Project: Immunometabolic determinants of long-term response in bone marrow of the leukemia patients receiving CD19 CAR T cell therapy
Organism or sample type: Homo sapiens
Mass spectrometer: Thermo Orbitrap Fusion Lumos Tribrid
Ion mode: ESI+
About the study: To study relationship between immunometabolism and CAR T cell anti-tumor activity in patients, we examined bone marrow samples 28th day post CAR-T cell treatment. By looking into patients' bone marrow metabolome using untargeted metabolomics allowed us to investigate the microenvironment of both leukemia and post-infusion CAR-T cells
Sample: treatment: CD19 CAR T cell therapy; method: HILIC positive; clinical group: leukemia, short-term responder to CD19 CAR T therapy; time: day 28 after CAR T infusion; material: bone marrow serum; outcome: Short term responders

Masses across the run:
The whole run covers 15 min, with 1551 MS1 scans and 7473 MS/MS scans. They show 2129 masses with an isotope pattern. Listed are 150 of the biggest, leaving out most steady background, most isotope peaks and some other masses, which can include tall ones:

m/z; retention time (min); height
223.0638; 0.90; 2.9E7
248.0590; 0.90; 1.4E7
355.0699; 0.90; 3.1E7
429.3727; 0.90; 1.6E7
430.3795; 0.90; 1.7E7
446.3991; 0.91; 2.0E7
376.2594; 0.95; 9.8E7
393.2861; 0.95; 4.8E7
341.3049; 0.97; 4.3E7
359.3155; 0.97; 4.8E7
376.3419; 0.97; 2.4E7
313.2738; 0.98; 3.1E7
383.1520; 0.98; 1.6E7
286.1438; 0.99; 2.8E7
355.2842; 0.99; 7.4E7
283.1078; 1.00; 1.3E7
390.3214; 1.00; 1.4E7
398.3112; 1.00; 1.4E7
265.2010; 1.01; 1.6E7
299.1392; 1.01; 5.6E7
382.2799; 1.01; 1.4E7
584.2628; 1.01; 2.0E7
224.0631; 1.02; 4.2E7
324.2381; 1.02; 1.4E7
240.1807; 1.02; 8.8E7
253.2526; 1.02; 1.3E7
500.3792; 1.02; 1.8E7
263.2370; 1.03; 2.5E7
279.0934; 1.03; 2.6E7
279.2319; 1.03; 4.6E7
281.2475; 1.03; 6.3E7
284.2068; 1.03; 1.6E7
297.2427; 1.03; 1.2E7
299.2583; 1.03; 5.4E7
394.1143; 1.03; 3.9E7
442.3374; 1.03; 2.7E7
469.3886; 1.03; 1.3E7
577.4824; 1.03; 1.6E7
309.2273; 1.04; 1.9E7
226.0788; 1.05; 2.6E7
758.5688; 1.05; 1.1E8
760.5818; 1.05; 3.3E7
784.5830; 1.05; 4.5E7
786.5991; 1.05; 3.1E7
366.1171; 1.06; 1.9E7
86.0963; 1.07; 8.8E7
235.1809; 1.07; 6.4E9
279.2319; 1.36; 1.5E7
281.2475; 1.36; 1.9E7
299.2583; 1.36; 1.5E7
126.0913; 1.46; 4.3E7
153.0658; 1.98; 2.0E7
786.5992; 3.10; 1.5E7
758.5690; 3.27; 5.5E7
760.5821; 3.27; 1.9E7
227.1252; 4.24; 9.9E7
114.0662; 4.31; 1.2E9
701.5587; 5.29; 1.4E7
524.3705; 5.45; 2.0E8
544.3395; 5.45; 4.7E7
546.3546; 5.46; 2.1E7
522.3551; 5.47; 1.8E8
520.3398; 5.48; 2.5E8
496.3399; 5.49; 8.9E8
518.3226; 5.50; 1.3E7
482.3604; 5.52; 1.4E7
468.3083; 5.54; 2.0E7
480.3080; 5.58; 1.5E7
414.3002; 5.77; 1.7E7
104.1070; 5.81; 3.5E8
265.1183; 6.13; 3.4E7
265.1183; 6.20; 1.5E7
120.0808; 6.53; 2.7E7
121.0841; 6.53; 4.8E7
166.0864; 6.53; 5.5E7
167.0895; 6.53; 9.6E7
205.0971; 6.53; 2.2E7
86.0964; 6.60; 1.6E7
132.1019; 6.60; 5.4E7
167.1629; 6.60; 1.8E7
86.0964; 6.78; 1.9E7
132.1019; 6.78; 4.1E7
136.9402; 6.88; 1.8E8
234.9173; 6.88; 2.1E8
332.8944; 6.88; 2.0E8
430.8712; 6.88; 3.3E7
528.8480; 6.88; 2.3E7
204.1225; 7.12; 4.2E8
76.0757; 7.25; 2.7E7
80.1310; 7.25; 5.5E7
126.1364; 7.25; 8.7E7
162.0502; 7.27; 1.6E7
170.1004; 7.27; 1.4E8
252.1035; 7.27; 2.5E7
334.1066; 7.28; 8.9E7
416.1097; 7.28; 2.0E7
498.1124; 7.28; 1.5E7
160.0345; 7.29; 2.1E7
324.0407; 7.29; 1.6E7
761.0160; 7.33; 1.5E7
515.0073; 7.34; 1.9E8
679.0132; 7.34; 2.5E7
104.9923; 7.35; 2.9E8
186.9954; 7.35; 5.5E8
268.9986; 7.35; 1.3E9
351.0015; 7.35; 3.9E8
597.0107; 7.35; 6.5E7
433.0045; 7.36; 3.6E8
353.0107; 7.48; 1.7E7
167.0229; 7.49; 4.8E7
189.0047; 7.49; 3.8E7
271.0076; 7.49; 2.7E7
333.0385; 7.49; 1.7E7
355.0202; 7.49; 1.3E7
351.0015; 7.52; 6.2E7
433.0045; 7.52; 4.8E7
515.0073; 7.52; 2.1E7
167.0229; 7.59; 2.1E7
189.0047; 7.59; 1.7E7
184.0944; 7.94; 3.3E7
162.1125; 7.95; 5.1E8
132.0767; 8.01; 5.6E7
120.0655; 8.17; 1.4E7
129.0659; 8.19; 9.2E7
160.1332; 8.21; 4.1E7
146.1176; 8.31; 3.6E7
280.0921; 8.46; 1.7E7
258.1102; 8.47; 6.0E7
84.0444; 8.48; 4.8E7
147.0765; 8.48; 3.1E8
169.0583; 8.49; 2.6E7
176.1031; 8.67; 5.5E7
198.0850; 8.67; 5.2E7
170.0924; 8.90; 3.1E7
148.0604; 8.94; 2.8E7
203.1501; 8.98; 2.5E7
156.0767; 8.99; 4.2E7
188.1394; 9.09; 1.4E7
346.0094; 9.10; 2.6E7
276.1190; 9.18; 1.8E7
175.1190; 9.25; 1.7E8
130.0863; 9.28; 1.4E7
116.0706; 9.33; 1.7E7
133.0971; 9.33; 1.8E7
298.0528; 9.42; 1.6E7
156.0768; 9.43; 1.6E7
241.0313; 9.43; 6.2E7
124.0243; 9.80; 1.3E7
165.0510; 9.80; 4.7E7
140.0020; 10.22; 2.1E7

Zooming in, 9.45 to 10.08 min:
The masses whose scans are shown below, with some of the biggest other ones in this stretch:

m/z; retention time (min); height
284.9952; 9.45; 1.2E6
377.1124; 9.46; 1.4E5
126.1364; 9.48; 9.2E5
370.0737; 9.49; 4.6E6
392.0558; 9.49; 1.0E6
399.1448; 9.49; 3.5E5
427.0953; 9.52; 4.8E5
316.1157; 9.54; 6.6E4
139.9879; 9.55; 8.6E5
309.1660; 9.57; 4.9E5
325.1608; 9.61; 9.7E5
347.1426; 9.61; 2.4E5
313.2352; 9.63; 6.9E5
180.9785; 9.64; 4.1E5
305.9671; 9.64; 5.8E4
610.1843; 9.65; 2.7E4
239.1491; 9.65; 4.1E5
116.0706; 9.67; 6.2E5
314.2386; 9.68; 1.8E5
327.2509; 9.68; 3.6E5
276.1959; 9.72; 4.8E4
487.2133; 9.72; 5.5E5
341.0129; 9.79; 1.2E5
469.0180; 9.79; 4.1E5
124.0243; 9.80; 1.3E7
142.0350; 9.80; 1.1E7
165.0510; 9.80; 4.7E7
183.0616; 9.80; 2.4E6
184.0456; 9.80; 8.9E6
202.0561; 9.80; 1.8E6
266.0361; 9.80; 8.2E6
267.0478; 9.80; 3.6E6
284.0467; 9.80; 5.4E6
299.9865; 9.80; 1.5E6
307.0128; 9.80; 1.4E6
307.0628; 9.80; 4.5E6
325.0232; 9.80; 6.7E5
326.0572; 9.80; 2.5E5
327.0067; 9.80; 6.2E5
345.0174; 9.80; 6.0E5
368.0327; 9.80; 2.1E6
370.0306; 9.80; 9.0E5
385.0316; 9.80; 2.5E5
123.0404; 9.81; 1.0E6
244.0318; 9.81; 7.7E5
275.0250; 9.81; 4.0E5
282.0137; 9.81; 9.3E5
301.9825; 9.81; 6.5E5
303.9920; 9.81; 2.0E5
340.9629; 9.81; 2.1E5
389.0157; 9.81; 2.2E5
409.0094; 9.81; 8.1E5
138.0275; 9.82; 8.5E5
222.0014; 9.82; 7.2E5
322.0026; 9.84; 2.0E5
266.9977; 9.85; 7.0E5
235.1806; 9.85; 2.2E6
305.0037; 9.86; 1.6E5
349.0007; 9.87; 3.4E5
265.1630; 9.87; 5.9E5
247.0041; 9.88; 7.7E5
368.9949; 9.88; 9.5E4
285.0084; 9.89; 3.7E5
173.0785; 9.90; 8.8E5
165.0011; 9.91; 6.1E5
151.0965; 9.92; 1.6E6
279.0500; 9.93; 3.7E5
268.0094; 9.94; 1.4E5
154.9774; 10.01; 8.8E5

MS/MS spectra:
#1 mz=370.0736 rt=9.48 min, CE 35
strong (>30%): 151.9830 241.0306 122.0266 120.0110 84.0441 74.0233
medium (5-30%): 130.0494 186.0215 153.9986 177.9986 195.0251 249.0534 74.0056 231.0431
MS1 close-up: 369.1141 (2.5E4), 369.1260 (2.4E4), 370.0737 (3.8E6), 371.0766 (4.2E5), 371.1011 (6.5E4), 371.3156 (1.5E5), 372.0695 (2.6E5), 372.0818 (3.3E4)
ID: Tentatively NC(CCC(=O)NC(CSSCC(N)C(=O)O)C(=O)O)C(=O)O (C11H19N3O7S2, [M+H]+). Estimated probability 0.61. Class: Carboxylic acids and derivatives.
Chance of each structure for C11H19N3O7S2 [M+H]+: NC(CCC(=O)NC(CSSCC(N)C(=O)O)C(=O)O)C(=O)O: 61% | none of these: 39%
Annotated peaks: 74.0056 = C2H4NS+ | 74.0233 = C2H4NO2+ | 84.0441 = C4H6NO+ | 120.0110 = C3H6NO2S+ | 122.0266 = C3H8NO2S+ | 130.0494 = C5H8NO3+ | 186.0215 = C7H8NO3S+ | 195.0251 = C5H11N2O2S2+ | 231.0431 = C8H11N2O4S+ | 241.0306 = C6H13N2O4S2+ | 249.0534 = C8H13N2O5S+

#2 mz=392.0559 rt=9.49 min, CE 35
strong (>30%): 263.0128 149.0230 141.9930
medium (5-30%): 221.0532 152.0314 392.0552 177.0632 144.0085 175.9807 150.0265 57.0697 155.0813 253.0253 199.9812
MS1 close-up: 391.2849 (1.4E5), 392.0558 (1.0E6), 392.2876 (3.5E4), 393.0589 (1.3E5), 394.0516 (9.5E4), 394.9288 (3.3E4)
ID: Elutes with scan 1, and the two masses fit one molecule, C11H19N3O7S2, as [M+H]+ there and [M+Na]+ here. Tentatively NC(CCC(=O)NC(CSSCC(N)C(=O)O)C(=O)O)C(=O)O (C11H19N3O7S2, [M+Na]+). Estimated probability 0.62. Class: Carboxylic acids and derivatives.
Chance of each structure for C11H19N3O7S2 [M+Na]+: NC(CCC(=O)NC(CSSCC(N)C(=O)O)C(=O)O)C(=O)O: 62% | none of these: 38%
Annotated peaks: 57.0697 = C4H9+ | 141.9930 = C3H5NNaO2S+ | 144.0085 = C3H7NNaO2S+ | 149.0230 = C8H5O3+ | 155.0813 = C7H11N2O2+ | 175.9807 = C3H7NNaO2S2+ | 177.0632 = C7H10N2NaO2+ | 253.0253 = C8H10N2NaO4S+ | 263.0128 = C6H12N2NaO4S2+ | 392.0552 = precursor

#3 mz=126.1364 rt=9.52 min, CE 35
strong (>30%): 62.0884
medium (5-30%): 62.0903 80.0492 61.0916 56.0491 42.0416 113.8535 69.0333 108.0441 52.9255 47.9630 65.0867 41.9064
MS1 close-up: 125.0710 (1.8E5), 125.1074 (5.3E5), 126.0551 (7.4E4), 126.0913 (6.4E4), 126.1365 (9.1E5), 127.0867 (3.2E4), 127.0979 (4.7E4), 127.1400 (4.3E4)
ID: Formula: undetermined. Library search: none.

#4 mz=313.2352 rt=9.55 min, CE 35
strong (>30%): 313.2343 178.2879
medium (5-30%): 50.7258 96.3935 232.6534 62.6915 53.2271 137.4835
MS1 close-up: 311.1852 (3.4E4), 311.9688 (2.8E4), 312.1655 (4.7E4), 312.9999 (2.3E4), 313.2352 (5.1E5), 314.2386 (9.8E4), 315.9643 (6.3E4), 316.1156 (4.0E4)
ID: Composition C16H34NaO4+; not identified further. This ion alone may not settle the call.

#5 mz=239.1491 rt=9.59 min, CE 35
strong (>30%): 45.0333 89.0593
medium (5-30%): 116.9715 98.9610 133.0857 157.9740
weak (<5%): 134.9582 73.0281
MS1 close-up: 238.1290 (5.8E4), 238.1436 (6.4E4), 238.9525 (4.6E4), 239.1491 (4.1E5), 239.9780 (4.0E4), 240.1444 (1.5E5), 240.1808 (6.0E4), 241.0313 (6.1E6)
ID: [M+H]+ of C10H22O6; probably pentaethylene glycol, OCCOCCOCCOCCOCCO or a near isomer. Estimated probability 0.78. Class: Organooxygen compounds.
Chance of each structure for C10H22O6 [M+H]+: pentaethylene glycol, OCCOCCOCCOCCOCCO: 48% | none of these: 52%
Annotated peaks: 45.0333 = C2H5O+ | 89.0593 = C4H9O2+ | 133.0857 = C6H13O3+

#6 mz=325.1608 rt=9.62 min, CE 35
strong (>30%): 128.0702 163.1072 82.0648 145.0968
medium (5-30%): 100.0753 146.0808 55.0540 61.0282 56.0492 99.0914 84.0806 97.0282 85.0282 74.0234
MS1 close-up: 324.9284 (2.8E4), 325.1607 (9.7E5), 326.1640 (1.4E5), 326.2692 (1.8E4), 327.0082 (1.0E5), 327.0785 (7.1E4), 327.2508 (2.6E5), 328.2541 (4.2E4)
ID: [M+H]+ of C12H24N2O8; probably 5-(beta-galactosyloxy)-lysine, NCC(CCC(N)C(=O)O)OC1OC(CO)C(O)C(O)C1O or a near isomer. Estimated probability 0.71. Class: Fatty Acyls.
Annotated peaks: 55.0540 = C4H7+ | 56.0492 = C3H6N+ | 61.0282 = C2H5O2+ | 74.0234 = C2H4NO2+ | 82.0648 = C5H8N+ | 84.0806 = C5H10N+ | 85.0282 = C4H5O2+ | 97.0282 = C5H5O2+ | 99.0914 = C5H11N2+ | 100.0753 = C5H10NO+ | 128.0702 = C6H10NO2+ | 145.0968 = C6H13N2O2+ | 146.0808 = C6H12NO3+ | 163.1072 = C6H15N2O3+

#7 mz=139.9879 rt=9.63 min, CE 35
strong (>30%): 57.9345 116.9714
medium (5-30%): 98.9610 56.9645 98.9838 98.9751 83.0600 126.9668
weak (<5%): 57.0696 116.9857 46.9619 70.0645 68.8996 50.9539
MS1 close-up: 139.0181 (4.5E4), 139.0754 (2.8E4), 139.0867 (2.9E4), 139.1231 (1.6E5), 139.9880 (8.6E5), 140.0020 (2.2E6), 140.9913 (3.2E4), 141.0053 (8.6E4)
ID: Likely inorganic or metal-containing ion. Estimated probability 0.80. The spectrum may be mixed.

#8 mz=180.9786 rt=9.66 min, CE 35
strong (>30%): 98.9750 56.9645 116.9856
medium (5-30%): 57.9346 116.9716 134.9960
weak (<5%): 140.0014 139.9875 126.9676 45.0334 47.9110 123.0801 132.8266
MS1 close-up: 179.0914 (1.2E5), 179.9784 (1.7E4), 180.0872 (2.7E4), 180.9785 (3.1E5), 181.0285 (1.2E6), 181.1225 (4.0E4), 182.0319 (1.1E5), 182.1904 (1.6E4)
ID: Likely inorganic or metal-containing ion. Estimated probability 0.80. The spectrum may be mixed.

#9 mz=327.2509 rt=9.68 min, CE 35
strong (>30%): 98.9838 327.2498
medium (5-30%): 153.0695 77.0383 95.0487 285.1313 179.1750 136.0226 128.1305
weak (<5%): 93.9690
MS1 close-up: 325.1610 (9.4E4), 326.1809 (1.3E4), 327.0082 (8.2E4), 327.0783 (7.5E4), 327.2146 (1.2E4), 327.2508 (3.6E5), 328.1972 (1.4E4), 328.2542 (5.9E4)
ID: Low-mass fragments fit 95.0487 C6H7O+, 77.0383 C6H5+. Tentative formulas, best first: C17H36NaO4+, score 0.13. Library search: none.

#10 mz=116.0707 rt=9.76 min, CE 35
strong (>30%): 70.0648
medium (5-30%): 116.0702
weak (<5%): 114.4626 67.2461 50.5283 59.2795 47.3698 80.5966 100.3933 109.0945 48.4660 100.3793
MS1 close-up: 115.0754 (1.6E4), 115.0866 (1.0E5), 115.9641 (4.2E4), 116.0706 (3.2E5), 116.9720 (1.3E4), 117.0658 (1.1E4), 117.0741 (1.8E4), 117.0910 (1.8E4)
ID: Ion C5H10NO2+, likely [M+H]+ of C5H9NO2; structure open. Estimated probability 0.84. Class: Carboxylic acids and derivatives. A better scan would help confirm this.
Chance of each structure for C5H9NO2 [M+H]+: Proline, O=C(O)C1CCCN1: 43% | none of these: 57%
Annotated peaks: 70.0648 = C4H8N+ (CH2O2 lost) | 116.0702 = precursor

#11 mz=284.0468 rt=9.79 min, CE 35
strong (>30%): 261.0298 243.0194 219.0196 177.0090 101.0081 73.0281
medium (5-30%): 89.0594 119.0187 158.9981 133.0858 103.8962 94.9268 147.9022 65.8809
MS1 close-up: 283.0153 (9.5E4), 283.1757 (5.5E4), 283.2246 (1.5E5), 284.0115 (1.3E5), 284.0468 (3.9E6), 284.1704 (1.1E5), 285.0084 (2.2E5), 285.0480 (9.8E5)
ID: Low-mass fragments fit 73.0281 C3H5O2+. Formula: undetermined. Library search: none.

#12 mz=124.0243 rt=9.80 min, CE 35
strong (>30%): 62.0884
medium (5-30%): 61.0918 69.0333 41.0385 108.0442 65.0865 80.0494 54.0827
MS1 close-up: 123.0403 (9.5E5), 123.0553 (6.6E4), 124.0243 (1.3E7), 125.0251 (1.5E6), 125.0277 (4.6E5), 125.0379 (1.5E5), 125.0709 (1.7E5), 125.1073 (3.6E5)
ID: Formula: undetermined. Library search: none.

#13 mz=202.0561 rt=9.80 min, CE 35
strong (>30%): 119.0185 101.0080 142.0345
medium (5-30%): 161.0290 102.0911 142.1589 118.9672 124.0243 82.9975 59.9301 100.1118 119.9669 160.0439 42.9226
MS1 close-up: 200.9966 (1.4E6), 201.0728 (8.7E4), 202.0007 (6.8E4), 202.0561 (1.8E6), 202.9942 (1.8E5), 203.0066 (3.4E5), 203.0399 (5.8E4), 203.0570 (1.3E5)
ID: Mass differences fit C2H4O2 to 142.0345. Formula: undetermined. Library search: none.

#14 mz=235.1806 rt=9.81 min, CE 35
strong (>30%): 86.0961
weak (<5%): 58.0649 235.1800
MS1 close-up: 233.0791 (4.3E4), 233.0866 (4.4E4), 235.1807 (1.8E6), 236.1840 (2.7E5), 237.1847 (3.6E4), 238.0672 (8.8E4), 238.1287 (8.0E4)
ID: Ion C14H23N2O+, likely [M+H]+ of C14H22N2O; structure open. Estimated probability 0.99.
Annotated peaks: 86.0961 = C5H12N+ | 235.1800 = precursor

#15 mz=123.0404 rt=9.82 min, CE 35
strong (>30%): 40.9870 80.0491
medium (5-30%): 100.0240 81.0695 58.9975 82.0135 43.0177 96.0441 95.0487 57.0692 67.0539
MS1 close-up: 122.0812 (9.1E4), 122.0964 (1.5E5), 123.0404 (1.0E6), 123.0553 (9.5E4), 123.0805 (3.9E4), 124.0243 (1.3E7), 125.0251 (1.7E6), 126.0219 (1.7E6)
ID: Reads as magnesium adduct ion (MgC4H7N2O+). Estimated probability 0.64.

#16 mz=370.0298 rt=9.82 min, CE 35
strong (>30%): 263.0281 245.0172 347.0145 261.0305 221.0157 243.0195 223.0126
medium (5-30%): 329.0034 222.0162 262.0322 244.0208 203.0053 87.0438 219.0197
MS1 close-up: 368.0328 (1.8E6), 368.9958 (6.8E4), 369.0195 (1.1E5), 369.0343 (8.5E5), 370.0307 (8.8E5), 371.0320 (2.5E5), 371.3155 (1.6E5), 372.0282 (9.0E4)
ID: Low-mass fragments fit 87.0438 C4H7O2+. Formula: undetermined. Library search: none.

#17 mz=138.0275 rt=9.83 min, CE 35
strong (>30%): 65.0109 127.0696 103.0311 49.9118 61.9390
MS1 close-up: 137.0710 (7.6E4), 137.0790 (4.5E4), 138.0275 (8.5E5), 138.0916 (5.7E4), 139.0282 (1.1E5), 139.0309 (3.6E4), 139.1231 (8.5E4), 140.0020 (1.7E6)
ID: Ion formula probably C3H5N3NaO2+. Much of the strong signal is not assigned to this ion.

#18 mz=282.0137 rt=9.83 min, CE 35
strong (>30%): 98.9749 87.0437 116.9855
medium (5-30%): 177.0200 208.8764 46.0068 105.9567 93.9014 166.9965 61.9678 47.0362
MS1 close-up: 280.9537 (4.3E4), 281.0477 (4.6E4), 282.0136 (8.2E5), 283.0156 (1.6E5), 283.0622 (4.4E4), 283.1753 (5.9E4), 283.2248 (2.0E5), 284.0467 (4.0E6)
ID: Likely inorganic or metal-containing ion. A better scan would help confirm this. Estimated probability 0.78.

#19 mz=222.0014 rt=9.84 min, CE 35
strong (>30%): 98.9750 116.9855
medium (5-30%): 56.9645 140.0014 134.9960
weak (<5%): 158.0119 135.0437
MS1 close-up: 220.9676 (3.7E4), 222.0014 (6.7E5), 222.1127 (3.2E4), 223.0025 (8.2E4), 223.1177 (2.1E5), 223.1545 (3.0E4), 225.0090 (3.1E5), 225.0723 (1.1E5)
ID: Likely inorganic or metal-containing ion. Estimated probability 0.80.

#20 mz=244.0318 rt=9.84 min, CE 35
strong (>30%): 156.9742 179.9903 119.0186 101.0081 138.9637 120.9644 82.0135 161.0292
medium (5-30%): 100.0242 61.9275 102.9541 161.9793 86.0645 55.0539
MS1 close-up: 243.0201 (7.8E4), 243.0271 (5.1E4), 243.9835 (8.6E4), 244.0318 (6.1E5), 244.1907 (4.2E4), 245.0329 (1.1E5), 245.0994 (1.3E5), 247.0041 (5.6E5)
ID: Formula: undetermined. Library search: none.

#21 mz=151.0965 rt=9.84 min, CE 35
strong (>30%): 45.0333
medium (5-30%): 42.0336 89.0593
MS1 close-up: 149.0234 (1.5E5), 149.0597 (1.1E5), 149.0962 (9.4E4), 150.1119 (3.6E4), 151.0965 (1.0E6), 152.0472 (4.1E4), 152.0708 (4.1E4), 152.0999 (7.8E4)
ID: Likely Triethylene glycol, OCCOCCOCCO (C6H14O4, [M+H]+). Estimated probability 0.77. Class: Organooxygen compounds.
Chance of each structure for C6H14O4 [M+H]+: Triethylene glycol, OCCOCCOCCO: 77% | none of these: 23%
Annotated peaks: 45.0333 = C2H5O+ | 89.0593 = C4H9O2+ (piece *CCOCCO)

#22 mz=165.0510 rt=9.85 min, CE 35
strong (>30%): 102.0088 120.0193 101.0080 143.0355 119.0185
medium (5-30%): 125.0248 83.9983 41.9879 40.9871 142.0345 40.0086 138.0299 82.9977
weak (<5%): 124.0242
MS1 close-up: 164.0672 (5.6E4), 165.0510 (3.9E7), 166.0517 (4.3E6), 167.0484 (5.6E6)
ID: Reads as magnesium adduct ion (MgC6H9N2O2+). A better scan would help confirm this. Estimated probability 0.74.

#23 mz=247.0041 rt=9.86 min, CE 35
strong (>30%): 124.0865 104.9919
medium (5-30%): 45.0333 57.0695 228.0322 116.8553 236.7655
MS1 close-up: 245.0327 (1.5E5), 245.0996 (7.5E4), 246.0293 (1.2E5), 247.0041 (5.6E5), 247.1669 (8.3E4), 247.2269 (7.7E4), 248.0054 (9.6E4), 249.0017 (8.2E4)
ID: Low-mass fragments fit 45.0333 C2H5O+. Formula: undetermined. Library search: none.

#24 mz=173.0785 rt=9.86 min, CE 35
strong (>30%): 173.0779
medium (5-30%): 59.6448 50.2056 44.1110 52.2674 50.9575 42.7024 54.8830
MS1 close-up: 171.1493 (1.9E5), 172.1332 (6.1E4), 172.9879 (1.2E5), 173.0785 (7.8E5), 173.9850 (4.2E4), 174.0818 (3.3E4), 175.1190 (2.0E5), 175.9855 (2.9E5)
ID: Composition C6H14NaO4+; not identified further. This ion alone may not settle the call. Much of the strong signal is not assigned to this ion.

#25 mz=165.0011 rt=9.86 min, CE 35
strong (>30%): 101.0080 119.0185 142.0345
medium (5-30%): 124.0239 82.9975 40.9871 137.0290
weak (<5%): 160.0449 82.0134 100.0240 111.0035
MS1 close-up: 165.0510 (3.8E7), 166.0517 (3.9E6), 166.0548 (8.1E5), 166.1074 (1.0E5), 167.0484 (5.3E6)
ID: Reads as magnesium adduct ion (MgC4H6O4Na+). Estimated probability 0.88. The spectrum may be mixed.

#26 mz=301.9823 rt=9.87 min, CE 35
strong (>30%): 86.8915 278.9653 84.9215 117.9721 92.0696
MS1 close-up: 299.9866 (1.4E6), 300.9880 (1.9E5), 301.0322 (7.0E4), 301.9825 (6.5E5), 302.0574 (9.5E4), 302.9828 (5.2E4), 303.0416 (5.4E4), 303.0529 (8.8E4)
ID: Likely inorganic or metal-containing ion. Estimated probability 0.65.

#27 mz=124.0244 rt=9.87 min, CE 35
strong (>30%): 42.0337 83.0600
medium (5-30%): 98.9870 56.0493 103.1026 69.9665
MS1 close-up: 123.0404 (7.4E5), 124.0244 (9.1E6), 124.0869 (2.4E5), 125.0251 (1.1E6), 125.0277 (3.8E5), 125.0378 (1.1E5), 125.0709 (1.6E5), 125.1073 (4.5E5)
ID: Formula: undetermined. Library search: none.

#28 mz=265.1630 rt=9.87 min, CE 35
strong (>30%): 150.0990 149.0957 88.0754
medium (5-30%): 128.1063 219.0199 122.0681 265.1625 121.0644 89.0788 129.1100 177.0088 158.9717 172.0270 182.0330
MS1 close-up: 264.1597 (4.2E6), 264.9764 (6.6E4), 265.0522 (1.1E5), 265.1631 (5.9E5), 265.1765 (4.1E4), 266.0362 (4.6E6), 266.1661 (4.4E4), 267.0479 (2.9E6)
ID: Composition C15H22NO3+; not identified further. The selected precursor is its M+1 isotope peak.

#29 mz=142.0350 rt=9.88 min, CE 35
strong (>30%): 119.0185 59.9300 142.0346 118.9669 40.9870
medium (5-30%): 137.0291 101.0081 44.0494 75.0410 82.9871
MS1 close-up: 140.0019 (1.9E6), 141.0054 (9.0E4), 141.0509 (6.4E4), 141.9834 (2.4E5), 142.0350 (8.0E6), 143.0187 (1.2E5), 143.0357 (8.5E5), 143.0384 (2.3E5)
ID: Reads as magnesium adduct ion (MgC4H8NO3+). Estimated probability 0.55.

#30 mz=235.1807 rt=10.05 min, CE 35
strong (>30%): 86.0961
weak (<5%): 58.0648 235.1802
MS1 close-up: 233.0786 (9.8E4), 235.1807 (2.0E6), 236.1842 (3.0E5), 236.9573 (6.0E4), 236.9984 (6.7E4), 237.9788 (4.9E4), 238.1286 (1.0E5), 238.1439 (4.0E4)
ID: Ion C14H23N2O+, likely [M+H]+ of C14H22N2O; structure open. Estimated probability 0.99.
Annotated peaks: 58.0648 = C3H8N+ | 86.0961 = C5H12N+ | 235.1802 = precursor

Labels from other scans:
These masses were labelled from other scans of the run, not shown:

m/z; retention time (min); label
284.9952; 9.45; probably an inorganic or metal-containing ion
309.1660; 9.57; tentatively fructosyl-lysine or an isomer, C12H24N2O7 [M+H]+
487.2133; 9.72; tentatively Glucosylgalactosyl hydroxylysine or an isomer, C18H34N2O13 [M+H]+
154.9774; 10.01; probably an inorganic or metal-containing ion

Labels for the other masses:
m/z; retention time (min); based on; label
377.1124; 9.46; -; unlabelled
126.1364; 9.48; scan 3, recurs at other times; unlabelled (perhaps background, or a peak's tail)
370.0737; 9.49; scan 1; tentatively NC(CCC(=O)NC(CSSCC(N)C(=O)O)C(=O)O)C(=O)O, C11H19N3O7S2 [M+H]+
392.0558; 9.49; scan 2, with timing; probably [M+Na]+ of the molecule that gives 370.0737 (tentatively NC(CCC(=O)NC(CSSCC(N)C(=O)O)C(=O)O)C(=O)O)
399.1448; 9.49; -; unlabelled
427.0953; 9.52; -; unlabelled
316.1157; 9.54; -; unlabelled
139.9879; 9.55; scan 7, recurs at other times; probably an inorganic or metal-containing ion (perhaps background, or a peak's tail)
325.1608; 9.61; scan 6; likely 5-(beta-galactosyloxy)-lysine or an isomer, C12H24N2O8 [M+H]+
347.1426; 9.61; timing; probably [M+Na]+ of the molecule that gives 325.1608 (likely 5-(beta-galactosyloxy)-lysine or an isomer)
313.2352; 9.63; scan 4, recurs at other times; probably C16H34NaO4+ (perhaps background, or a peak's tail)
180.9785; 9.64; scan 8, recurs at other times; probably an inorganic or metal-containing ion (perhaps background, or a peak's tail)
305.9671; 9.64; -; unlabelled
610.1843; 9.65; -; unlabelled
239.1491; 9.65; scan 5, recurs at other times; likely pentaethylene glycol or an isomer, C10H22O6 [M+H]+, usually a lab contaminant (perhaps background, or a peak's tail)
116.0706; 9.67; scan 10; probably C5H9NO2 [M+H]+
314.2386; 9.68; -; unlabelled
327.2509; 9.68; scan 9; unlabelled
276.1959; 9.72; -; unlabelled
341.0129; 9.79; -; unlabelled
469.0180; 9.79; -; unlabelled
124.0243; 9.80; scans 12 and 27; unlabelled
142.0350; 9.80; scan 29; probably a magnesium adduct ion
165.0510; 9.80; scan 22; probably a magnesium adduct ion
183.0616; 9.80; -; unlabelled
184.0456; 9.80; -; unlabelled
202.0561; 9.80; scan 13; unlabelled
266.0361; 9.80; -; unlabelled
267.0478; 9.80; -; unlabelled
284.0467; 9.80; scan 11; unlabelled
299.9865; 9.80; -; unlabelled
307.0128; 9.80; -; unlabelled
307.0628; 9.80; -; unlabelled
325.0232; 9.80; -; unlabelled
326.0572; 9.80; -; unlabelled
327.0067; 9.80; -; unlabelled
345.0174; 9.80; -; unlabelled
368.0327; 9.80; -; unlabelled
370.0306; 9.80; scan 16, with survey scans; probably an isotope peak of 368.0327
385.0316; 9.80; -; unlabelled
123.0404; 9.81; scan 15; probably a magnesium adduct ion
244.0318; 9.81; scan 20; unlabelled
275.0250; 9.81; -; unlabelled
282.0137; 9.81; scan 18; probably an inorganic or metal-containing ion
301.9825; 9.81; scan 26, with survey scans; probably an isotope peak of 299.9865
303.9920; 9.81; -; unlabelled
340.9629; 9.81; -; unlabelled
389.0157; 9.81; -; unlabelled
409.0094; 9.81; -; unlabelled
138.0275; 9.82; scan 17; tentatively C3H5N3NaO2+ (the spectrum may be mixed)
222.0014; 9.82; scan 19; probably an inorganic or metal-containing ion
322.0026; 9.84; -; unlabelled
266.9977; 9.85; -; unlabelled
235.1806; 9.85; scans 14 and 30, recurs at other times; probably C14H22N2O [M+H]+ (perhaps background, or a peak's tail)
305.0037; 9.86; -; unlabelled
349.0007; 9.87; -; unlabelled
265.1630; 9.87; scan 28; perhaps an isotope peak of C15H22NO3+
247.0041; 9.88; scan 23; unlabelled
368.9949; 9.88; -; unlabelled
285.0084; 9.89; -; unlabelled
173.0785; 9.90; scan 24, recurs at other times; probably C6H14NaO4+ (the spectrum may be mixed) (perhaps background, or a peak's tail)
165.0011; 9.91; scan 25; probably a magnesium adduct ion
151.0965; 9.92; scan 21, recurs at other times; likely Triethylene glycol, C6H14O4 [M+H]+, usually a lab contaminant (perhaps background, or a peak's tail)
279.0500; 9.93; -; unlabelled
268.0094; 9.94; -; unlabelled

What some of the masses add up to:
- At 9.49 min, 2 masses probably come from one molecule, tentatively NC(CCC(=O)NC(CSSCC(N)C(=O)O)C(=O)O)C(=O)O (C11H19N3O7S2): 370.0737 [M+H]+ and 392.0558 [M+Na]+.
- At 9.61 min, 2 masses probably come from one molecule, likely 5-(beta-galactosyloxy)-lysine or an isomer (C12H24N2O8): 325.1608 [M+H]+ and 347.1426 [M+Na]+.